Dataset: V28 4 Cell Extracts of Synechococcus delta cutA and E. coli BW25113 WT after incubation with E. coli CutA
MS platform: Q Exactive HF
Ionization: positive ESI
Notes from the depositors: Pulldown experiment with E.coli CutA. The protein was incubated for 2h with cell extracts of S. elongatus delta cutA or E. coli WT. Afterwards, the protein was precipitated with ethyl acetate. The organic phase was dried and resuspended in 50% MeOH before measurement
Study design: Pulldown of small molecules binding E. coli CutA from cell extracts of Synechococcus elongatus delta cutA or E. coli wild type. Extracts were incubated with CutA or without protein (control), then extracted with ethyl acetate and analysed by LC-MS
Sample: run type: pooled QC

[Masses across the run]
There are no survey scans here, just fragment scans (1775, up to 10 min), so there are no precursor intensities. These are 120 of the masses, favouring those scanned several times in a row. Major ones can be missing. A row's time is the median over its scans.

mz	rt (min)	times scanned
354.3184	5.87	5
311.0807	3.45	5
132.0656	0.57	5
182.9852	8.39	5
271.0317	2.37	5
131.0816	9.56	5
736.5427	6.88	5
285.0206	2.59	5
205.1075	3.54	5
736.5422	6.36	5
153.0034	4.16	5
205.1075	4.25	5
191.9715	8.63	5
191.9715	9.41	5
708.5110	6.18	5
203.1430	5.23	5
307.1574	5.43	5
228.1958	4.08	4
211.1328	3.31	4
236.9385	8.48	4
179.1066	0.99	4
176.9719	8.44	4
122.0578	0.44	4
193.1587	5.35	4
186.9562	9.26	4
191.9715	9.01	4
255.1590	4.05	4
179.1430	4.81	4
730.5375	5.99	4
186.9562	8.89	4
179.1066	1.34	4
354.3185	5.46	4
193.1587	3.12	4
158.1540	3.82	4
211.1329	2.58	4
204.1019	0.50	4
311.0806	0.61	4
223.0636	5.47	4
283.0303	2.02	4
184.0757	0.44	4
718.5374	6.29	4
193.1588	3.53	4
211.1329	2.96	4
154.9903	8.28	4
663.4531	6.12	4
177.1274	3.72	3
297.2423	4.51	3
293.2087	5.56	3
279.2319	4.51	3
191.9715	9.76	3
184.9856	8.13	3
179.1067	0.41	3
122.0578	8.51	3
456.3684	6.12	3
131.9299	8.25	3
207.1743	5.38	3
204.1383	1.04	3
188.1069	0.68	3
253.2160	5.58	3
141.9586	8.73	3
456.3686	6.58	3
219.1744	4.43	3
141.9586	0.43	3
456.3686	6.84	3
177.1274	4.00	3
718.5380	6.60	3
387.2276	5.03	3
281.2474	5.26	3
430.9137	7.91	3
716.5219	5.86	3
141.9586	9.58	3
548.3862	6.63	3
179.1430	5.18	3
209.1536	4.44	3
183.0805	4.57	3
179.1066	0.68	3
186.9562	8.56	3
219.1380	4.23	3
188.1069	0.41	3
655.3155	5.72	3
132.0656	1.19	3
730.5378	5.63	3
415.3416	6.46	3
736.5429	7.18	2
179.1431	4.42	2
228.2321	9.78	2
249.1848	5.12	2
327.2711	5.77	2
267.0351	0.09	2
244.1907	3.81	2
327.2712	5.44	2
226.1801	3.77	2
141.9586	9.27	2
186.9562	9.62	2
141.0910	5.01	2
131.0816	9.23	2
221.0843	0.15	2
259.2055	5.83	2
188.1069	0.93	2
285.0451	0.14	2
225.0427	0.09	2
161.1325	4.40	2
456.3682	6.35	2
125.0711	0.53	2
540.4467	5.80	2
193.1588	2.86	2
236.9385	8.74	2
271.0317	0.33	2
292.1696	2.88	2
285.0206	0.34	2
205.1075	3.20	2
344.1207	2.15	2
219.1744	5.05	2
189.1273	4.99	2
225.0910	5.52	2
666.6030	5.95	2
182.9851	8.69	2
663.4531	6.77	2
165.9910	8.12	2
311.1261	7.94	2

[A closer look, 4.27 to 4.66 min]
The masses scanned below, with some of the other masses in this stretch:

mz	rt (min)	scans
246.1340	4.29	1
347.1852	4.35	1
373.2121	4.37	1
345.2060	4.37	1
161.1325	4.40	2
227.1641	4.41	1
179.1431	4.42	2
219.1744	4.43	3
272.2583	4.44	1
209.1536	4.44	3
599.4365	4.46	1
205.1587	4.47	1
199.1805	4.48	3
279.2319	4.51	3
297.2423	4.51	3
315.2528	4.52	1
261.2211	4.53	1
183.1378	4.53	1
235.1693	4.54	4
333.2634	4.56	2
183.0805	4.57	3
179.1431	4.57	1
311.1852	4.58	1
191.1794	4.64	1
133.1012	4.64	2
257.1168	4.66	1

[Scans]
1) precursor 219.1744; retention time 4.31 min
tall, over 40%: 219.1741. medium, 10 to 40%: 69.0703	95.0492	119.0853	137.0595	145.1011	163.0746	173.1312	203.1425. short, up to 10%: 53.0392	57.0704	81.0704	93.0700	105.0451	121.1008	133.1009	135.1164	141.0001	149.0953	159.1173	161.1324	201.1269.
Composition C15H23O+; not identified further.
Structure candidates for C15H22O [M+H]+, most likely first: Solavetivone, C=C(C)C1CCC2(C1)C(C)=CC(=O)CC2C: 0.13 | CC(=O)CCC1C(C2=CCC=C2C)C1(C)C: 0.09 | C=C(C)C1CC(=O)C2(C)CCC(C)=CC2C1: 0.04 | something else: 0.74
Peak assignments: 53.0392 C4H5+ (loss of C11H18O) | 57.0704 C4H9+ (loss of C11H14O) | 69.0703 C5H9+ (loss of C10H14O) | 81.0704 C6H9+ (loss of C9H14O) | 93.0700 C7H9+ (loss of C8H14O) | 95.0492 C6H7O+ (loss of C9H16) | 119.0853 C9H11+ (loss of C6H12O) | 121.1008 C9H13+ (loss of C6H10O) | 133.1009 C10H13+ (loss of C5H10O) | 135.1164 C10H15+ (loss of C5H8O) | 145.1011 C11H13+ (loss of C4H10O) | 159.1173 C12H15+ (loss of C3H8O) | 161.1324 C12H17+ (loss of C3H6O) | 219.1741 C15H23O+ precursor

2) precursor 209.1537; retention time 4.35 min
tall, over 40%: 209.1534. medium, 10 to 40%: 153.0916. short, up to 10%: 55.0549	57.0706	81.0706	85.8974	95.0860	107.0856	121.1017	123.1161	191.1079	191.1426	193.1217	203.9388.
Likely formula C13H20O2 ([M+H]+, ion C13H21O2+).
Structure candidates for C13H20O2 [M+H]+, most likely first: CC(=O)C=CC12OC1(C)CCCC2(C)C: 0.25 | something else: 0.75
Peak assignments: 55.0549 C4H7+ (loss of C9H14O2) | 57.0706 C4H9+ (loss of C9H12O2) | 81.0706 C6H9+ (loss of C7H12O2) | 95.0860 C7H11+ (loss of C6H10O2) | 107.0856 C8H11+ (loss of C5H10O2) | 121.1017 C9H13+ (loss of C4H8O2) | 153.0916 C9H13O2+ (loss of C4H8) | 191.1426 C13H19O+ (loss of H2O) | 209.1534 C13H21O2+ precursor

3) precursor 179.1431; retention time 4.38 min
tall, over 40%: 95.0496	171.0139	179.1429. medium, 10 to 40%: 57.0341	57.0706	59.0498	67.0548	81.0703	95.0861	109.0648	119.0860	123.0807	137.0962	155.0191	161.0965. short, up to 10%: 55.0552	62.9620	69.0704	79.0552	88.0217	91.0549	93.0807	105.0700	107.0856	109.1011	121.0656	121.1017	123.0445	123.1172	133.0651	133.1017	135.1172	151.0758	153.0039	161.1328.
Likely formula C12H18O ([M+H]+, ion C12H19O+).
Structure candidates for C12H18O [M+H]+, most likely first: Propofol, CC(C)c1cccc(C(C)C)c1O: 0.41 | 2,5-Diisopropylphenol, CC(C)c1ccc(C(C)C)c(O)c1: 0.08 | 5,9-dimethyldeca-4,8-dien-1-yn-3-ol, C#CC(O)C=C(C)CCC=C(C)C: 0.03 | p-Hydroxydiisopropylbenzene, CC(C)c1ccc(C(C)(C)O)cc1: 0.03 | something else: 0.45
Peak assignments: 55.0552 C4H7+ (loss of C8H12O) | 57.0341 C3H5O+ (loss of C9H14) | 57.0706 C4H9+ (loss of C8H10O) | 59.0498 C3H7O+ (loss of C9H12) | 67.0548 C5H7+ (loss of C7H12O) | 69.0704 C5H9+ (loss of C7H10O) | 79.0552 C6H7+ (loss of C6H12O) | 81.0703 C6H9+ (loss of C6H10O) | 91.0549 C7H7+ (loss of C5H12O) | 95.0496 C6H7O+ (loss of C6H12) | 95.0861 C7H11+ (loss of C5H8O) | 105.0700 C8H9+ (loss of C4H10O) | 107.0856 C8H11+ (loss of C4H8O) | 109.0648 C7H9O+ (loss of C5H10) | 109.1011 C8H13+ (loss of C4H6O) | 119.0860 C9H11+ (loss of C3H8O) | 121.0656 C8H9O+ (loss of C4H10) | 121.1017 C9H13+ (loss of C3H6O) | 123.0807 C8H11O+ (loss of C4H8) | 123.1172 C9H15+ (loss of C3H4O) | 133.1017 C10H13+ (loss of C2H6O) | 135.1172 C10H15+ (loss of C2H4O) | 137.0962 C9H13O+ (loss of C3H6) | 161.1328 C12H17+ (loss of H2O) | 179.1429 C12H19O+ precursor

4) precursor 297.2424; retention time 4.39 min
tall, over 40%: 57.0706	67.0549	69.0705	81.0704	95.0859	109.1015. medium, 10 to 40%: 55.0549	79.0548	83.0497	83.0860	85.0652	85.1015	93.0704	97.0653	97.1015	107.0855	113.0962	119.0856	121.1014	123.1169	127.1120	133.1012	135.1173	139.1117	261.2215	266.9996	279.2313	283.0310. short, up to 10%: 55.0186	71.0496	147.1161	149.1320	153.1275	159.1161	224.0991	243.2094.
A weak lead: FA 18:1;O2, C18H34O4, [M+H-H2O]+.
Peak assignments: 55.0186 C3H3O+ | 55.0549 C4H7+ | 57.0706 C4H9+ | 67.0549 C5H7+ | 69.0705 C5H9+ | 71.0496 C4H7O+ | 79.0548 C6H7+ | 81.0704 C6H9+ | 83.0497 C5H7O+ | 83.0860 C6H11+ | 85.0652 C5H9O+ | 85.1015 C6H13+ | 93.0704 C7H9+ | 95.0859 C7H11+ | 97.0653 C6H9O+ | 97.1015 C7H13+ | 107.0855 C8H11+ (loss of C10H22O3) | 109.1015 C8H13+ (loss of C10H20O3) | 113.0962 C7H13O+ (loss of C11H20O2) | 119.0856 C9H11+ | 121.1014 C9H13+ (loss of C9H20O3) | 123.1169 C9H15+ (loss of C9H18O3) | 127.1120 C8H15O+ (loss of C10H18O2) | 133.1012 C10H13+ | 135.1173 C10H15+ (loss of C8H18O3) | 139.1117 C9H15O+ (loss of C9H18O2) | 149.1320 C11H17+ (loss of C7H16O3) | 153.1275 C10H17O+ (loss of C8H16O2) | 261.2215 C18H29O+ (loss of 2 H2O)

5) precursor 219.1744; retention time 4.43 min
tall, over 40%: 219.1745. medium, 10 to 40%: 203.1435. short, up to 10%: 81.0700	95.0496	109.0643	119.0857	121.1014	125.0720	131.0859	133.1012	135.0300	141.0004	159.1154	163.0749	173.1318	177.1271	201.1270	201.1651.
Composition C15H23O+; not identified further.
Peak assignments: 81.0700 C6H9+ (loss of C9H14O) | 95.0496 C6H7O+ (loss of C9H16) | 109.0643 C7H9O+ (loss of C8H14) | 119.0857 C9H11+ (loss of C6H12O) | 121.1014 C9H13+ (loss of C6H10O) | 131.0859 C10H11+ (loss of C5H12O) | 133.1012 C10H13+ (loss of C5H10O) | 177.1271 C12H17O+ (loss of C3H6) | 201.1651 C15H21+ (loss of H2O) | 203.1435 C14H19O+ (loss of CH4) | 219.1745 C15H23O+ precursor

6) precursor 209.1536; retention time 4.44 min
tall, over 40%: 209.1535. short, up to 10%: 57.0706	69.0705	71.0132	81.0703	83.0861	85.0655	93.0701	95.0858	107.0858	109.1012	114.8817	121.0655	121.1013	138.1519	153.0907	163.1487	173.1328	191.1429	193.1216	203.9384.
Composition C13H21O2+; not identified further.
Structure candidates for C13H20O2 [M+H]+, most likely first: CC1(C)CCCC2(C)CC12C=CC(=O)O: 0.06 | [(1R,2S,5R)-5-methyl-2-propan-2-ylcyclohexyl] prop-2-ynoate, C#CC(=O)OC1CC(C)CCC1C(C)C: 0.05 | something else: 0.89
Peak assignments: 57.0706 C4H9+ (loss of C9H12O2) | 69.0705 C5H9+ (loss of C8H12O2) | 71.0132 C3H3O2+ (loss of C10H18) | 81.0703 C6H9+ (loss of C7H12O2) | 83.0861 C6H11+ (loss of C7H10O2) | 85.0655 C5H9O+ (loss of C8H12O) | 93.0701 C7H9+ (loss of C6H12O2) | 95.0858 C7H11+ (loss of C6H10O2) | 107.0858 C8H11+ (loss of C5H10O2) | 109.1012 C8H13+ (loss of C5H8O2) | 121.0655 C8H9O+ (loss of C5H12O) | 121.1013 C9H13+ (loss of C4H8O2) | 153.0907 C9H13O2+ (loss of C4H8) | 163.1487 C12H19+ (loss of CH2O2) | 173.1328 C13H17+ (loss of 2 H2O) | 191.1429 C13H19O+ (loss of H2O) | 209.1535 C13H21O2+ precursor

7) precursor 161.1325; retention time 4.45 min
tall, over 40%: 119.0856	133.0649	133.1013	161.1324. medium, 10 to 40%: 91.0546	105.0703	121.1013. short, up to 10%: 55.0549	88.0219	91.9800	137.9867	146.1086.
Elutes with scan 3, and the two masses fit one molecule, C12H18O, as [M+H]+ there and [M+H-H2O]+ here. The ion is then C12H17+.
Structure candidates for C12H18O [M+H-H2O]+, most likely first: 1-ethenyl-2-methyl-5-prop-1-en-2-ylcyclohex-2-en-1-ol, C=CC1(O)CC(C(=C)C)CC=C1C: 0.08 | CC1(C)C2CC=C(C3(O)CC3)C1C2: 0.07 | 3-(6,6-dimethyl-2-bicyclo[3.1.1]hept-2-enyl)prop-2-en-1-ol, CC1(C)C2CC=C(C=CCO)C1C2: 0.04 | 4,7-dimethyl-2,3,4,4a,5,6-hexahydronaphthalen-2-ol, CC1=CC2=CC(O)CC(C)C2CC1: 0.03 | something else: 0.78
Peak assignments: 55.0549 C4H7+ (loss of C8H10) | 91.0546 C7H7+ (loss of C5H10) | 105.0703 C8H9+ (loss of C4H8) | 119.0856 C9H11+ (loss of C3H6) | 121.1013 C9H13+ (loss of C3H4) | 133.1013 C10H13+ (loss of C2H4) | 161.1324 C12H17+ precursor

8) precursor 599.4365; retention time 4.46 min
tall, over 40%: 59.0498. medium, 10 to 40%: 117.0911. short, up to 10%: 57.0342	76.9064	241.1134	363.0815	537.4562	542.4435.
[M+H]+ of C30H62O11; probably PPG (10), CC(O)COC(C)COC(C)COC(C)COC(C)COC(C)COC(C)COC(C)COC(C)COC(C)CO or a near isomer.
Structure candidates for C30H62O11 [M+H]+, most likely first: PPG (10), CC(O)COC(C)COC(C)COC(C)COC(C)COC(C)COC(C)COC(C)COC(C)COC(C)CO: 0.44 | CC(O)COC(C)COC(C)COC(C)COC(C)COCC(C)OCC(C)OCC(C)OCC(C)OCC(C)O: 0.11 | something else: 0.45
Peak assignments: 57.0342 C3H5O+ | 59.0498 C3H7O+ | 117.0911 C6H13O2+

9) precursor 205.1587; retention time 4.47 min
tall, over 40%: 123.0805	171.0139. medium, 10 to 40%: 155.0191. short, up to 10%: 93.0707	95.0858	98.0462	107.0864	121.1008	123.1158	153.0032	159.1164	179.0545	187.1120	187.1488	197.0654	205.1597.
Likely formula C14H20O ([M+H]+, ion C14H21O+).
Structure candidates for C14H20O [M+H]+, most likely first: 4,9-dimethyltricyclo[4.3.3.01,6]dodec-8-en-7-one, CC1=CC(=O)C23CCCC12CCC(C)C3: 0.19 | 2,9-dimethyltricyclo[4.3.3.01,6]dodec-8-en-7-one, CC1=CC(=O)C23CCCC(C)C12CCC3: 0.18 | something else: 0.63
Peak assignments: 123.0805 C8H11O+ (loss of C6H10) | 205.1597 C14H21O+ precursor

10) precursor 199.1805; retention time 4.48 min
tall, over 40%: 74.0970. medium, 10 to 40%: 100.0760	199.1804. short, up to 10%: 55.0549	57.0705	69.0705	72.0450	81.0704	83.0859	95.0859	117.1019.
Likely formula C11H22N2O ([M+H]+, ion C11H23N2O+).
Structure candidates for C11H22N2O [M+H]+, most likely first: 3-cyclohexyl-1,1-diethylurea, CCN(CC)C(=O)NC1CCCCC1: 0.20 | something else: 0.80
Peak assignments: 72.0450 C3H6NO+ (loss of C8H17N) | 74.0970 C4H12N+ (loss of C7H11NO) | 83.0859 C6H11+ (loss of C5H12N2O) | 100.0760 C5H10NO+ (loss of C6H13N) | 199.1804 C11H23N2O+ precursor

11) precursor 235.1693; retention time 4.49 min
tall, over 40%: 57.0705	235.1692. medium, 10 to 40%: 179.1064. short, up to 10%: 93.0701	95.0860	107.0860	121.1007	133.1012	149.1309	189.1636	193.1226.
[M+H]+ of C15H22O2; best candidate, uncertain: 3,5-Ditert-butyl-4-hydroxybenzaldehyde, CC(C)(C)c1cc(C=O)cc(C(C)(C)C)c1O.
Structure candidates for C15H22O2 [M+H]+, most likely first: 3,5-Ditert-butyl-4-hydroxybenzaldehyde, CC(C)(C)c1cc(C=O)cc(C(C)(C)C)c1O: 0.63 | 3,5-Di-tert-butylsalicylaldehyde, CC(C)(C)c1cc(C=O)c(O)c(C(C)(C)C)c1: 0.06 | something else: 0.31
Peak assignments: 57.0705 C4H9+ (loss of C11H14O2) | 93.0701 C7H9+ (loss of C8H14O2) | 95.0860 C7H11+ (loss of C8H12O2) | 107.0860 C8H11+ (loss of C7H12O2) | 121.1007 C9H13+ (loss of C6H10O2) | 133.1012 C10H13+ (loss of C5H10O2) | 179.1064 C11H15O2+ (loss of C4H8) | 189.1636 C14H21+ (loss of CH2O2) | 193.1226 C12H17O2+ (loss of C3H6) | 235.1692 C15H23O2+ precursor

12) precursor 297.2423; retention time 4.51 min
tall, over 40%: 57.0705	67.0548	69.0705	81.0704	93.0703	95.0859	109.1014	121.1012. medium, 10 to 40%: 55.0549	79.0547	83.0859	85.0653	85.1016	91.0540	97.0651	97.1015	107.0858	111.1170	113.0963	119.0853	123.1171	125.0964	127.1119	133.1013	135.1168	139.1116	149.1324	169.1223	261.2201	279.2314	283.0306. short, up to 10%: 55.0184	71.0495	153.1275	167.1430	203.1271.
A weak lead: FA 18:1;O2, C18H34O4, [M+H-H2O]+.
Peak assignments: 55.0184 C3H3O+ | 55.0549 C4H7+ | 57.0705 C4H9+ | 67.0548 C5H7+ | 69.0705 C5H9+ | 71.0495 C4H7O+ | 79.0547 C6H7+ | 81.0704 C6H9+ | 83.0859 C6H11+ | 85.0653 C5H9O+ | 85.1016 C6H13+ | 91.0540 C7H7+ | 93.0703 C7H9+ | 95.0859 C7H11+ | 97.0651 C6H9O+ | 97.1015 C7H13+ | 107.0858 C8H11+ (loss of C10H22O3) | 109.1014 C8H13+ (loss of C10H20O3) | 111.1170 C8H15+ (loss of C10H18O3) | 113.0963 C7H13O+ (loss of C11H20O2) | 119.0853 C9H11+ | 121.1012 C9H13+ (loss of C9H20O3) | 123.1171 C9H15+ (loss of C9H18O3) | 125.0964 C8H13O+ (loss of C10H20O2) | 127.1119 C8H15O+ (loss of C10H18O2) | 133.1013 C10H13+ | 135.1168 C10H15+ (loss of C8H18O3) | 139.1116 C9H15O+ (loss of C9H18O2) | 149.1324 C11H17+ (loss of C7H16O3) | 153.1275 C10H17O+ (loss of C8H16O2) | 167.1430 C11H19O+ (loss of C7H14O2) | 169.1223 C10H17O2+ (loss of C8H16O)

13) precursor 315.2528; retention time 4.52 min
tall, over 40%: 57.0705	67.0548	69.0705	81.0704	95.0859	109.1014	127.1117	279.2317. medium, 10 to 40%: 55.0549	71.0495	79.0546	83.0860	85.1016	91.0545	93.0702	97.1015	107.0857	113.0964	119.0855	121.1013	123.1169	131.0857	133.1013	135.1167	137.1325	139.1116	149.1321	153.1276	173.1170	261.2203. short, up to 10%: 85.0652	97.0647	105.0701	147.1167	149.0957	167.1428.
A weak lead: FA 18:1;O2, C18H34O4, [M+H]+.
Peak assignments: 55.0549 C4H7+ | 57.0705 C4H9+ | 67.0548 C5H7+ | 69.0705 C5H9+ | 71.0495 C4H7O+ | 79.0546 C6H7+ | 81.0704 C6H9+ | 83.0860 C6H11+ | 85.0652 C5H9O+ | 85.1016 C6H13+ | 91.0545 C7H7+ | 93.0702 C7H9+ | 95.0859 C7H11+ | 97.0647 C6H9O+ | 97.1015 C7H13+ | 105.0701 C8H9+ | 107.0857 C8H11+ | 109.1014 C8H13+ | 113.0964 C7H13O+ | 119.0855 C9H11+ | 121.1013 C9H13+ | 123.1169 C9H15+ (loss of C9H20O4) | 127.1117 C8H15O+ (loss of C10H20O3) | 131.0857 C10H11+ | 133.1013 C10H13+ | 135.1167 C10H15+ | 137.1325 C10H17+ (loss of C8H18O4) | 139.1116 C9H15O+ (loss of C9H20O3) | 147.1167 C11H15+ | 149.0957 C10H13O+ | 149.1321 C11H17+ | 153.1276 C10H17O+ (loss of C8H18O3) | 167.1428 C11H19O+ (loss of C7H16O3) | 173.1170 C9H17O3+ (loss of C9H18O) | 279.2317 C18H31O2+ (loss of 2 H2O)

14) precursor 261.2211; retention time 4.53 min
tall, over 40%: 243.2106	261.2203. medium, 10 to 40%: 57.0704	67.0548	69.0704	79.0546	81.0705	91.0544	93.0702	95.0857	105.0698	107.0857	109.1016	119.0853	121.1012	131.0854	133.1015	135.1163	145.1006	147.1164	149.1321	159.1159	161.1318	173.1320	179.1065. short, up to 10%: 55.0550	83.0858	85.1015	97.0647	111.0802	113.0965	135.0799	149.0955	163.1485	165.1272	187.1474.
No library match. Ranked ion formulas (unconfirmed): C18H29O+, score 0.97. If C18H29O+: assigned ions: 243.2106 C18H27+, 173.1320 C13H17+, 165.1272 C11H17O+, 163.1485 C12H19+, 149.1321 C11H17+, 149.0955 C10H13O+, 147.1164 C11H15+, 145.1006 C11H13+, 135.1163 C10H15+, 135.0799 C9H11O+, 133.1015 C10H13+, 131.0854 C10H11+, 121.1012 C9H13+, 119.0853 C9H11+, 113.0965 C7H13O+, 111.0802 C7H11O+, 109.1016 C8H13+, 107.0857 C8H11+, 105.0698 C8H9+, 97.0647 C6H9O+, 95.0857 C7H11+, 93.0702 C7H9+, 91.0544 C7H7+, 85.1015 C6H13+, 83.0858 C6H11+, 81.0705 C6H9+, 79.0546 C6H7+, 69.0704 C5H9+, 67.0548 C5H7+, 57.0704 C4H9+, 55.0550 C4H7+. Neutral losses: H2O to 243.2106.

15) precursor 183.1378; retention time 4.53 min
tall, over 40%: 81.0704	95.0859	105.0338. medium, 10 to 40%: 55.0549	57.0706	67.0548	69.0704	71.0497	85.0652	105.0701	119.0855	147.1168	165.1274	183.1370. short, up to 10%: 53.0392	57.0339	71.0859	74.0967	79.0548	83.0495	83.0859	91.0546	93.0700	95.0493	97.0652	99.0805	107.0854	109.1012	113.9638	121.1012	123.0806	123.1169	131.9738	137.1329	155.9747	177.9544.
Composition C11H19O2+; not identified further.
Structure candidates for C11H18O2 [M+H]+, most likely first: geranyl formate, CC(C)=CCCC(C)=CCOC=O: 0.13 | 6-(3-hexenyl)tetrahydro-2H-pyran-2-one, CCC=CCCC1CCCC(=O)O1: 0.07 | something else: 0.80
Peak assignments: 55.0549 C4H7+ (loss of C7H12O2) | 57.0339 C3H5O+ (loss of C8H14O) | 57.0706 C4H9+ (loss of C7H10O2) | 67.0548 C5H7+ (loss of C6H12O2) | 69.0704 C5H9+ (loss of C6H10O2) | 71.0497 C4H7O+ (loss of C7H12O) | 71.0859 C5H11+ (loss of C6H8O2) | 79.0548 C6H7+ (loss of C5H12O2) | 81.0704 C6H9+ (loss of C5H10O2) | 83.0859 C6H11+ (loss of C5H8O2) | 85.0652 C5H9O+ (loss of C6H10O) | 91.0546 C7H7+ | 93.0700 C7H9+ (loss of C4H10O2) | 95.0859 C7H11+ (loss of C4H8O2) | 97.0652 C6H9O+ (loss of C5H10O) | 99.0805 C6H11O+ (loss of C5H8O) | 105.0701 C8H9+ | 107.0854 C8H11+ (loss of C3H8O2) | 109.1012 C8H13+ (loss of C3H6O2) | 119.0855 C9H11+ | 121.1012 C9H13+ (loss of C2H6O2) | 123.1169 C9H15+ (loss of C2H4O2) | 147.1168 C11H15+ (loss of 2 H2O) | 165.1274 C11H17O+ (loss of H2O) | 183.1370 C11H19O2+ precursor

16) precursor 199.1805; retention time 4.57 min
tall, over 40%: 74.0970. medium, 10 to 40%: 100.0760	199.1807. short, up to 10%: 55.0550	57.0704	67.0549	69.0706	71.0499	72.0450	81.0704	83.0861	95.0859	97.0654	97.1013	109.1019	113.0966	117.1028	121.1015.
Likely formula C11H22N2O ([M+H]+, ion C11H23N2O+). Class: Organic carbonic acids and derivatives.
Structure candidates for C11H22N2O [M+H]+, most likely first: 3-cyclohexyl-1,1-diethylurea, CCN(CC)C(=O)NC1CCCCC1: 0.20 | something else: 0.80
Peak assignments: 72.0450 C3H6NO+ (loss of C8H17N) | 74.0970 C4H12N+ (loss of C7H11NO) | 83.0861 C6H11+ (loss of C5H12N2O) | 100.0760 C5H10NO+ (loss of C6H13N) | 199.1807 C11H23N2O+ precursor

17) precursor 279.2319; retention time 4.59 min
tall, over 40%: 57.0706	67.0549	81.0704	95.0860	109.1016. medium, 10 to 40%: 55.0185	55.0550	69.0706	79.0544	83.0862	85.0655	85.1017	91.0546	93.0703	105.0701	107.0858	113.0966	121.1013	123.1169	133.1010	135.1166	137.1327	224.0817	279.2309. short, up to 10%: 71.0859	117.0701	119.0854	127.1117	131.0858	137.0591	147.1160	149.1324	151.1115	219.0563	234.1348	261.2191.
This mass peaks at the same time as that of scan 4, and the two masses fit one molecule, C18H34O4, as [M+H-H2O]+ there and [M+H-2H2O]+ here. So this ion is probably C18H31O2+.
Peak assignments: 55.0185 C3H3O+ | 55.0550 C4H7+ | 57.0706 C4H9+ | 67.0549 C5H7+ | 69.0706 C5H9+ | 71.0859 C5H11+ | 79.0544 C6H7+ | 81.0704 C6H9+ (loss of C12H22O2) | 83.0862 C6H11+ (loss of C12H20O2) | 85.0655 C5H9O+ (loss of C13H22O) | 85.1017 C6H13+ (loss of C12H18O2) | 91.0546 C7H7+ (loss of C11H24O2) | 93.0703 C7H9+ (loss of C11H22O2) | 95.0860 C7H11+ (loss of C11H20O2) | 105.0701 C8H9+ (loss of C10H22O2) | 107.0858 C8H11+ (loss of C10H20O2) | 109.1016 C8H13+ (loss of C10H18O2) | 113.0966 C7H13O+ (loss of C11H18O) | 117.0701 C9H9+ | 119.0854 C9H11+ (loss of C9H20O2) | 121.1013 C9H13+ (loss of C9H18O2) | 123.1169 C9H15+ (loss of C9H16O2) | 127.1117 C8H15O+ (loss of C10H16O) | 131.0858 C10H11+ | 133.1010 C10H13+ (loss of C8H18O2) | 135.1166 C10H15+ (loss of C8H16O2) | 137.0591 C8H9O2+ (loss of C10H22) | 137.1327 C10H17+ (loss of C8H14O2) | 149.1324 C11H17+ (loss of C7H14O2) | 151.1115 C10H15O+ (loss of C8H16O) | 279.2309 C18H31O2+ precursor

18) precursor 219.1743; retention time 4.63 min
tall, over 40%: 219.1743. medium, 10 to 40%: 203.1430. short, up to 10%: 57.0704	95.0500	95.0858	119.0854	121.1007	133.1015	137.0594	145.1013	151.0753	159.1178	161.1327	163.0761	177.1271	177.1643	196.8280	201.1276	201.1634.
Composition C15H23O+; not identified further.
Peak assignments: 57.0704 C4H9+ (loss of C11H14O) | 95.0500 C6H7O+ (loss of C9H16) | 95.0858 C7H11+ (loss of C8H12O) | 119.0854 C9H11+ (loss of C6H12O) | 121.1007 C9H13+ (loss of C6H10O) | 133.1015 C10H13+ (loss of C5H10O) | 145.1013 C11H13+ (loss of C4H10O) | 159.1178 C12H15+ (loss of C3H8O) | 161.1327 C12H17+ (loss of C3H6O) | 177.1271 C12H17O+ (loss of C3H6) | 177.1643 C13H21+ (loss of C2H2O) | 201.1634 C15H21+ (loss of H2O) | 203.1430 C14H19O+ (loss of CH4) | 219.1743 C15H23O+ precursor

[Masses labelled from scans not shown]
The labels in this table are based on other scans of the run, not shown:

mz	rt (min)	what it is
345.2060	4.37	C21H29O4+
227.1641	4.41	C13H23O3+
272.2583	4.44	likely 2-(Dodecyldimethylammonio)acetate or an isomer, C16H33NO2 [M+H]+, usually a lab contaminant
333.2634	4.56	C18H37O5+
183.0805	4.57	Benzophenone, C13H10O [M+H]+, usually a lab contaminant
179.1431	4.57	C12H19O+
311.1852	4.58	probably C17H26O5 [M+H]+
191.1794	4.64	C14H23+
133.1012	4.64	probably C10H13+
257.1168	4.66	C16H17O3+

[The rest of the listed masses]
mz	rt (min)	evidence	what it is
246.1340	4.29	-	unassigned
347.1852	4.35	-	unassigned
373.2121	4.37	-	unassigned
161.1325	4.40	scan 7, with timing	probably [M+H-H2O]+ of the molecule that gives 179.1431 (C12H18O)
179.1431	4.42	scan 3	probably C12H18O [M+H]+
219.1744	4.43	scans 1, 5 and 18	C15H23O+
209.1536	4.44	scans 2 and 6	probably C13H20O2 [M+H]+
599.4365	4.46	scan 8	likely PPG (10) or an isomer, C30H62O11 [M+H]+, usually a lab contaminant
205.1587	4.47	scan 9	probably C14H20O [M+H]+
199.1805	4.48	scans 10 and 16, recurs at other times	probably C11H22N2O [M+H]+ (perhaps background, or a peak's tail)
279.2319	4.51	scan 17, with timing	probably [M+H-2H2O]+ of the molecule that gives 315.2528 (tentatively FA 18:1;O2)
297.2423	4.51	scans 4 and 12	tentatively FA 18:1;O2, C18H34O4 [M+H-H2O]+
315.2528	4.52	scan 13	tentatively FA 18:1;O2, C18H34O4 [M+H]+
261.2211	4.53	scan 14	unassigned
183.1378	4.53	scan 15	C11H19O2+
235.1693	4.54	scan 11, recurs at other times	tentatively 3,5-Ditert-butyl-4-hydroxybenzaldehyde, C15H22O2 [M+H]+, usually a lab contaminant (perhaps background, or a peak's tail)

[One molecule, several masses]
- At 4.42 min, 2 masses probably come from one molecule, C12H18O: 179.1431 [M+H]+ and 161.1325 [M+H-H2O]+.
- At 4.52 min, 2 masses probably come from one molecule, tentatively FA 18:1;O2 (C18H34O4): 315.2528 [M+H]+ and 279.2319 [M+H-2H2O]+.